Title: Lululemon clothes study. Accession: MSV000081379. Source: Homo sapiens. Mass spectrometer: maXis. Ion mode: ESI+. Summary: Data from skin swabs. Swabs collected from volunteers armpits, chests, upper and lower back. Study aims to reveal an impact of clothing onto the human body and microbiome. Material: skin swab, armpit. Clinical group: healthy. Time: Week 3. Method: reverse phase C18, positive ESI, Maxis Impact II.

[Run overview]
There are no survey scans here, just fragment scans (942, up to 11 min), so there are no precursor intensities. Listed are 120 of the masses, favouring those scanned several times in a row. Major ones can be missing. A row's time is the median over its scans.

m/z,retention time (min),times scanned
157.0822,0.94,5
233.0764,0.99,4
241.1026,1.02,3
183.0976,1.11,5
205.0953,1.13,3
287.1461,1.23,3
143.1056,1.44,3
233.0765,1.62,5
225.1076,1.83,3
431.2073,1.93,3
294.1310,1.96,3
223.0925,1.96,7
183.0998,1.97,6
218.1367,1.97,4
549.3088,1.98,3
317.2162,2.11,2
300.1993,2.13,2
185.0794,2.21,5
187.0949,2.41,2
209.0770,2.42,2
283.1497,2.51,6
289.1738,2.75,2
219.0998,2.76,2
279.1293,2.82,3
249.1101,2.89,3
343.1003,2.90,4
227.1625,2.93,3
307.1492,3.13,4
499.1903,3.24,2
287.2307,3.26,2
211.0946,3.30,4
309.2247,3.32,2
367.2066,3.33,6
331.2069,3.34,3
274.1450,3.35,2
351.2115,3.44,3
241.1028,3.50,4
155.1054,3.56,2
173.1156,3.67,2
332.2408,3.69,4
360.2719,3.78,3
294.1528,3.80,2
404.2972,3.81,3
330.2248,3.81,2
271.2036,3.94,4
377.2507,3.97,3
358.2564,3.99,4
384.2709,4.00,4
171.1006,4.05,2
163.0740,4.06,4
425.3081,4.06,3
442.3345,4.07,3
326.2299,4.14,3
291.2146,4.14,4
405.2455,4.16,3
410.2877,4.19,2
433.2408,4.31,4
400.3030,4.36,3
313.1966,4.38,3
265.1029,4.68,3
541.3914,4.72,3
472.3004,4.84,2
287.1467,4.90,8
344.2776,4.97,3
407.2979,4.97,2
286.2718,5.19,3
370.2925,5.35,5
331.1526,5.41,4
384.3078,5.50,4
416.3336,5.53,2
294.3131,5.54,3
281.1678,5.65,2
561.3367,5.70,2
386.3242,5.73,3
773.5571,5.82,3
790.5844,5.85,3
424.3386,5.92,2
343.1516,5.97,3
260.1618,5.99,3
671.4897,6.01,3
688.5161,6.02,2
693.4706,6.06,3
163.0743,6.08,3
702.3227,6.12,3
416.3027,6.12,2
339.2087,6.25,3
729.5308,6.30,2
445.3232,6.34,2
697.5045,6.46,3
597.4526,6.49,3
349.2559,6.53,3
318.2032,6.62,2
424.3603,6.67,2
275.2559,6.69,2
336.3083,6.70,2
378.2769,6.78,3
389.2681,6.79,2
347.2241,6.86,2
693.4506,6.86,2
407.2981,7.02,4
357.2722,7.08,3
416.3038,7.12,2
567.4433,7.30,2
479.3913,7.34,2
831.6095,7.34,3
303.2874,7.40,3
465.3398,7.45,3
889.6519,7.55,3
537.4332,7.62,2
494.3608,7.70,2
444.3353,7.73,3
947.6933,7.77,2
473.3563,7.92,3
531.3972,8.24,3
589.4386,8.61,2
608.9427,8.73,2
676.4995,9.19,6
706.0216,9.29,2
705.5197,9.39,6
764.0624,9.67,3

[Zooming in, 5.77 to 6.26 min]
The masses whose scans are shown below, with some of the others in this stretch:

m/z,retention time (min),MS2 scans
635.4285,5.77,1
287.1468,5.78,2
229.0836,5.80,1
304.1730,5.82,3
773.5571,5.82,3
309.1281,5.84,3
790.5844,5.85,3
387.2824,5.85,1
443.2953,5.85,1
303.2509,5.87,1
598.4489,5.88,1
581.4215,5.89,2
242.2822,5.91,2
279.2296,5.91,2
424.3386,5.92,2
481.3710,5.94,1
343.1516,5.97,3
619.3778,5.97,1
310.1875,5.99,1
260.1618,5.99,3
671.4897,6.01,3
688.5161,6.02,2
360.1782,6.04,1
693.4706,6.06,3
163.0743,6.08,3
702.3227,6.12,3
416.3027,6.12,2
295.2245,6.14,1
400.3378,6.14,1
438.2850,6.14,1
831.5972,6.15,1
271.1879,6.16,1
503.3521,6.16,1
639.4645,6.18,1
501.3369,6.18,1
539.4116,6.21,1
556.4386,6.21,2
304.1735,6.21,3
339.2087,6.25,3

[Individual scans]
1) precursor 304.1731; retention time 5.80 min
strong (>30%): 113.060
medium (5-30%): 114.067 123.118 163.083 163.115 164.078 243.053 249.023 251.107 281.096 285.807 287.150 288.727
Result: By mass alone: 123.118 C9H15+. Formula candidates: C14H26NO6+ 0.35. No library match.

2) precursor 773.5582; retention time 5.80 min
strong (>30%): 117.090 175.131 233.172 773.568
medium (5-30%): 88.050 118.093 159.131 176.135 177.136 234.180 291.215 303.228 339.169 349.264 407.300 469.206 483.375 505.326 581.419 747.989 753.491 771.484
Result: Tentative composition C39H81O14+. A better scan would help confirm this.

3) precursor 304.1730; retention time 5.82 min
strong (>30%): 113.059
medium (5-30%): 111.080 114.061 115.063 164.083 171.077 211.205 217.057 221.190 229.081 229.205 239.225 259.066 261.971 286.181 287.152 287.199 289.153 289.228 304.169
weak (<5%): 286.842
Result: Ion C14H26NO6+, likely [M+NH4]+ of C14H22O6; structure open. A better scan would help confirm this.
Fragment ions:
111.080 C7H11O+ (loss of C7H15NO5)
113.059 C6H9O2+ (loss of C8H17NO4)
287.152 C14H23O6+ (loss of NH3)
Possible structures for C14H22O6 [M+NH4]+ (probability):
C=C(C)C(=O)OCCOCCOCCOC(=O)C(=C)C: 0.40
CC=CC(=O)OCCOCCOCCOC(=O)C=CC: 0.03
other: 0.57

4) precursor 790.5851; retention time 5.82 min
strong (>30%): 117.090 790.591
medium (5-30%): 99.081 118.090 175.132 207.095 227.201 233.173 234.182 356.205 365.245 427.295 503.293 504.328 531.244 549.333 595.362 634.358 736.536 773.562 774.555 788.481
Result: Tentative composition C39H84NO14+. Another ion of the same compound would help confirm this.
Fragment ions:
99.081 C6H11O+
117.090 C6H13O2+
175.132 C9H19O3+
227.201 C14H27O2+
233.173 C12H25O4+
356.205 C18H30NO6+
365.245 C25H33O2+
773.562 C39H81O14+ (loss of NH3)
774.555 C38H80NO14+ (loss of CH4)
790.591 C39H84NO14+ precursor

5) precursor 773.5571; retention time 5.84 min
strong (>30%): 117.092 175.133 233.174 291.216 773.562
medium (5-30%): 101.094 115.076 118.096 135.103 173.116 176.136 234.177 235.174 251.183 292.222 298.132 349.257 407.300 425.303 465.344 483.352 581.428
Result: [M+H]+ of C39H80O14; best candidate, uncertain: CC(O)COC(C)COC(C)COC(C)COC(C)COC(C)COC(C)COC(C)COC(C)COC(C)COC(C)COC(C)COC(C)CO. Likely class: Organooxygen compounds.
Fragment ions:
115.076 C6H11O2+
117.092 C6H13O2+
135.103 C6H15O3+
173.116 C9H17O3+
175.133 C9H19O3+
233.174 C12H25O4+
251.183 C12H27O5+
291.216 C15H31O5+
407.300 C21H43O7+
425.303 C28H41O3+
465.344 C24H49O8+
483.352 C24H51O9+
581.428 C30H61O10+ (loss of C9H20O4)
773.562 C39H81O14+ precursor
Possible structures for C39H80O14 [M+H]+ (probability):
CC(O)COC(C)COC(C)COC(C)COC(C)COC(C)COC(C)COC(C)COC(C)COC(C)COC(C)COC(C)COC(C)CO: 0.64
other: 0.36

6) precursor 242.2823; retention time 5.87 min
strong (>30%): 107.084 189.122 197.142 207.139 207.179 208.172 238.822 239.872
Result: Tentative composition C16H36N+. A better scan would help confirm this.

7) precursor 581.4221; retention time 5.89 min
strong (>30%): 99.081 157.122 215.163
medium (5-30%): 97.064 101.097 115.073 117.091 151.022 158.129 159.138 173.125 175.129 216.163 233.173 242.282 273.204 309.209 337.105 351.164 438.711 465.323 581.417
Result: Ion C30H61O10+, likely [M+H]+ of C30H60O10; structure open. Likely class: Organooxygen compounds. A better scan would help confirm this.
Fragment ions:
97.064 C6H9O+
99.081 C6H11O+
101.097 C6H13O+
117.091 C6H13O2+
151.022 C4H7O6+
157.122 C9H17O2+
159.138 C9H19O2+
215.163 C12H23O3+
233.173 C12H25O4+
273.204 C15H29O4+
309.209 C18H29O4+
465.323 C27H45O6+
Possible structures (probability):
C=CCOCC(C)OCC(C)OCC(C)OCC(C)OCC(C)OCC(C)OCC(C)OCC(C)OCC(C)O as [M+H]+ (in silico): 0.11
C=CCOC(C)COC(C)COC(C)COC(C)COC(C)COC(C)COC(C)COC(C)COC(C)CO as [M+H]+ (in silico): 0.04
PPG (10), CC(O)COC(C)COC(C)COC(C)COC(C)COC(C)COC(C)COC(C)COC(C)COC(C)CO as [M+H-H2O]+: 0.03
other: 0.82

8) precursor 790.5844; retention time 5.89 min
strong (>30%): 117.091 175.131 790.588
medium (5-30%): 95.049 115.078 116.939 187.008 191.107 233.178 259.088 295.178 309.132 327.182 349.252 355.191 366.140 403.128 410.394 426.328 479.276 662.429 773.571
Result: Comes out with scan 5, and the two masses fit one molecule, C39H80O14, as [M+H]+ there and [M+NH4]+ here. The ion is then C39H84NO14+.
Fragment ions:
95.049 C6H7O+
117.091 C6H13O2+
191.107 C12H15O2+
309.132 C16H21O6+
327.182 C17H27O6+
349.252 C25H33O+
355.191 C22H27O4+
366.140 C14H24NO10+
662.429 C30H64NO14+ (loss of C9H20)
773.571 C39H81O14+ (loss of NH3)
790.588 C39H84NO14+ precursor

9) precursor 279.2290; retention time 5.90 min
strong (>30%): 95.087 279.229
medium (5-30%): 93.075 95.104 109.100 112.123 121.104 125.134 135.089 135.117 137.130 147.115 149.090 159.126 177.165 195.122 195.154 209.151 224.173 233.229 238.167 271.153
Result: Ion formula C18H31O2+; adduct and structure open. A better scan would help confirm this. Much of the strong signal is not assigned to this ion.

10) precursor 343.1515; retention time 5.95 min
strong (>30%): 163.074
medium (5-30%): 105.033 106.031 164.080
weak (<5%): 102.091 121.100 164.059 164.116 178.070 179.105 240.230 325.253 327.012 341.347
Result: Likely Di(propylene glycol) dibenzoate, CC(COCC(C)OC(=O)c1ccccc1)OC(=O)c1ccccc1 or a close isomer (C20H22O5, [M+H]+). A better scan would help confirm this.
Fragment ions:
105.033 C7H5O+
121.100 C9H13+
163.074 C10H11O2+ (loss of C10H12O3)
Possible structures for C20H22O5 [M+H]+ (probability):
Di(propylene glycol) dibenzoate, CC(COCC(C)OC(=O)c1ccccc1)OC(=O)c1ccccc1: 0.38
2-(2-benzoyloxypropoxy)propyl benzoate, CC(COC(=O)c1ccccc1)OCC(C)OC(=O)c1ccccc1: 0.05
3-(3-benzoyloxypropoxy)propyl benzoate, O=C(OCCCOCCCOC(=O)c1ccccc1)c1ccccc1: 0.04
other: 0.53

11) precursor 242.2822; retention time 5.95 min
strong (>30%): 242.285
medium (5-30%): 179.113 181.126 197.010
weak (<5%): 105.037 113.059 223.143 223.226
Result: Tentative composition C16H36N+. A better scan would help confirm this.

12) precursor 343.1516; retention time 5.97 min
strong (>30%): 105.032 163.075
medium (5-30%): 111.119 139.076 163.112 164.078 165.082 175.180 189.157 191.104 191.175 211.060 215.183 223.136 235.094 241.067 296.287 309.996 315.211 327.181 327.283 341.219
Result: [M+H]+ of C20H22O5; best candidate, uncertain: Di(propylene glycol) dibenzoate, CC(COCC(C)OC(=O)c1ccccc1)OC(=O)c1ccccc1. Much of the strong signal is not assigned to this ion.

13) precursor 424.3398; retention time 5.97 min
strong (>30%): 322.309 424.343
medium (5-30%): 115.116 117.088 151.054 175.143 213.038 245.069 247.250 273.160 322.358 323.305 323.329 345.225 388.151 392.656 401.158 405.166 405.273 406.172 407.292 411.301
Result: No formula scored well. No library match.

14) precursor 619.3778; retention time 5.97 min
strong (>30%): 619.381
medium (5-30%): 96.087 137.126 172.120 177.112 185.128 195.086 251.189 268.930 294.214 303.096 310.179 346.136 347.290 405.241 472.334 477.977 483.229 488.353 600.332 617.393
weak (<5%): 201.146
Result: Tentative composition C30H60KO10+. Another ion of the same compound would help confirm this.

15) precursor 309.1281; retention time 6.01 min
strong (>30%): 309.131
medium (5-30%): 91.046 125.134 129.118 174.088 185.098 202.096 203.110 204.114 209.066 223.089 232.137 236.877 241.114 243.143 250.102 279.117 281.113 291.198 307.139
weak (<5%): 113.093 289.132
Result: Tentative composition C14H22NaO6+. Another ion of the same compound would help confirm this.

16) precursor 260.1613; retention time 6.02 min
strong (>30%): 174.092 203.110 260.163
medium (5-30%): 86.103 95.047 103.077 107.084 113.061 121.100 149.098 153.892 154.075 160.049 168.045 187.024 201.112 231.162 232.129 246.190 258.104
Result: Losses from the precursor: C2H4 to 232.129. By mass alone: 103.077 C5H11O2+. No formula scored well. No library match.

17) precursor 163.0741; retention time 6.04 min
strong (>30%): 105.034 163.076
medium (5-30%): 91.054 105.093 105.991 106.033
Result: Tentative composition C10H11O2+. Possibly formed in the source.
Fragment ions:
91.054 C7H7+ (loss of C3H4O2)
105.034 C7H5O+ (loss of C3H6O)
163.076 C10H11O2+ precursor

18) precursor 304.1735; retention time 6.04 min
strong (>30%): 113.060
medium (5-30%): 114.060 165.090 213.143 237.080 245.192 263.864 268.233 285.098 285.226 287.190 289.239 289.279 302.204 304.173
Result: Tentative composition C14H26NO6+. A better scan would help confirm this.
Fragment ions:
113.060 C6H9O2+ (loss of C8H17NO4)
165.090 C10H13O2+
304.173 C14H26NO6+ precursor
Possible structures for C14H22O6 [M+NH4]+ (probability):
C=C(C)C(=O)OCCOCCOCCOC(=O)C(=C)C: 0.27
other: 0.73

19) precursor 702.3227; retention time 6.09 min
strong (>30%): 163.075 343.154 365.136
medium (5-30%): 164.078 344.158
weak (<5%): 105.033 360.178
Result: Tentative composition C40H48NO10+. Another ion of the same compound would help confirm this.
Fragment ions:
163.075 C10H11O2+
343.154 C20H23O5+

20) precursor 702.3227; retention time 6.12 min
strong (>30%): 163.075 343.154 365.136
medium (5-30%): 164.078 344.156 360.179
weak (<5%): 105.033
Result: Tentative composition C40H48NO10+. Another ion of the same compound would help confirm this.
Fragment ions:
105.033 C7H5O+
163.075 C10H11O2+
343.154 C20H23O5+
360.179 C20H26NO5+

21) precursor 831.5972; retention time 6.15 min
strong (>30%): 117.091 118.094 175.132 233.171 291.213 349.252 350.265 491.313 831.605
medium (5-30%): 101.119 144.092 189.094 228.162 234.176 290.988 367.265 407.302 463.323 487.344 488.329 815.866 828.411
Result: Ion formula C42H87O15+; adduct and structure open. A better scan would help confirm this.

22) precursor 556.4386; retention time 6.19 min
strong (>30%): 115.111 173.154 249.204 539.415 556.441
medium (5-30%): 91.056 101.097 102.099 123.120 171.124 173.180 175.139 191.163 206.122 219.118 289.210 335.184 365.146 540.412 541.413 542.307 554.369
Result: Ion formula C28H62NO9+; adduct and structure open. A better scan would help confirm this.

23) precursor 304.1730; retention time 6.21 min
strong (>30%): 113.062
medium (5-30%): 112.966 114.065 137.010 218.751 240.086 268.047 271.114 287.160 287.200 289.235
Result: Ion C14H26NO6+, likely [M+NH4]+ of C14H22O6; structure open. A better scan would help confirm this.
Fragment ions:
113.062 C6H9O2+ (loss of C8H17NO4)
Possible structures for C14H22O6 [M+NH4]+ (probability):
C=C(C)C(=O)OCCOCCOCCOC(=O)C(=C)C: 0.40
CC=CC(=O)OCCOCCOCCOC(=O)C=CC: 0.03
other: 0.57

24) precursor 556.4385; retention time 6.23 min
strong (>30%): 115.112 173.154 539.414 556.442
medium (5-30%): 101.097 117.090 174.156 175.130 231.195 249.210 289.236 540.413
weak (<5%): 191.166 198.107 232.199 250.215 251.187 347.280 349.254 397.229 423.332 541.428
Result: Ion formula C28H62NO9+; adduct and structure open. Likely class: Organooxygen compounds.
Fragment ions:
101.097 C6H13O+
115.112 C7H15O+
117.090 C6H13O2+
173.154 C10H21O2+
191.166 C10H23O3+
231.195 C13H27O3+
250.215 C16H28NO+
251.187 C12H27O5+
289.236 C16H33O4+
423.332 C22H47O7+ (loss of C6H15NO2)
539.414 C28H59O9+ (loss of NH3)
540.413 C27H58NO9+ (loss of CH4)
556.442 C28H62NO9+ precursor

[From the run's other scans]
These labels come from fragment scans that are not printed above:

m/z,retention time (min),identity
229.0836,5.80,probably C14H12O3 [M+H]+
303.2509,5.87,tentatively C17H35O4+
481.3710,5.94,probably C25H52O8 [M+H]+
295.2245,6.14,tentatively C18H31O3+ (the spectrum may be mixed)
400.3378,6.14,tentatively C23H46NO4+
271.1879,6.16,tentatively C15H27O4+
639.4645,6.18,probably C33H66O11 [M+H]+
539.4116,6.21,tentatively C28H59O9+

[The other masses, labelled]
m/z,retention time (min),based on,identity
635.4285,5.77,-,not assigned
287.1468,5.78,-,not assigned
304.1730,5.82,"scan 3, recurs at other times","probably C14H22O6 [M+NH4]+ (perhaps background, or a peak's tail)"
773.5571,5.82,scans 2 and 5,"tentatively CC(O)COC(C)COC(C)COC(C)COC(C)COC(C)COC(C)COC(C)COC(C)COC(C)COC(C)COC(C)COC(C)CO, C39H80O14 [M+H]+, usually a lab contaminant"
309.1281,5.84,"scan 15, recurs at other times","tentatively C14H22NaO6+ (perhaps background, or a peak's tail)"
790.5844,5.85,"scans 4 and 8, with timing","probably [M+NH4]+ of the molecule that gives 773.5571 (C39H80O14), usually a lab contaminant"
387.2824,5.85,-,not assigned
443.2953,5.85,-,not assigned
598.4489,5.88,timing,probably [M+NH4]+ of the molecule that gives 581.4215 (C30H60O10)
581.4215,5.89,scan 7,probably C30H60O10 [M+H]+
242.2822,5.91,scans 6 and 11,tentatively C16H36N+
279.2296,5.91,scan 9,probably C18H31O2+ (the spectrum may be mixed)
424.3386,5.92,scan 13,not assigned
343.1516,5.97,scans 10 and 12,"likely Di(propylene glycol) dibenzoate or an isomer, C20H22O5 [M+H]+, usually a lab contaminant"
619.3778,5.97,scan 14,tentatively C30H60KO10+
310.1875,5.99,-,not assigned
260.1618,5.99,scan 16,not assigned
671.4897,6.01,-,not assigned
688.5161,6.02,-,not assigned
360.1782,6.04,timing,"probably [M+NH4]+ of the molecule that gives 343.1516 (likely Di(propylene glycol) dibenzoate or an isomer), usually a lab contaminant"
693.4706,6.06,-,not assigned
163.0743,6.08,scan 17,tentatively C10H11O2+
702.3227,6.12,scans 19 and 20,tentatively C40H48NO10+
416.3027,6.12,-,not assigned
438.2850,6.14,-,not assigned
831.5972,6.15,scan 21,probably C42H87O15+
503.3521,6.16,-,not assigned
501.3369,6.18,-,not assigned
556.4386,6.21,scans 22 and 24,probably C28H62NO9+
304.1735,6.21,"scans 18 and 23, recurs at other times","probably C14H22O6 [M+NH4]+ (perhaps background, or a peak's tail)"
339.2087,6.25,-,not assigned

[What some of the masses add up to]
- At 5.82 min, 2 masses probably come from one molecule, tentatively CC(O)COC(C)COC(C)COC(C)COC(C)COC(C)COC(C)COC(C)COC(C)COC(C)COC(C)COC(C)COC(C)CO (C39H80O14), usually a lab contaminant: 773.5571 [M+H]+ and 790.5844 [M+NH4]+.
- At 5.89 min, 2 masses probably come from one molecule, C30H60O10: 581.4215 [M+H]+ and 598.4489 [M+NH4]+.
- At 5.97 min, 2 masses probably come from one molecule, likely Di(propylene glycol) dibenzoate or an isomer (C20H22O5), usually a lab contaminant: 343.1516 [M+H]+ and 360.1782 [M+NH4]+.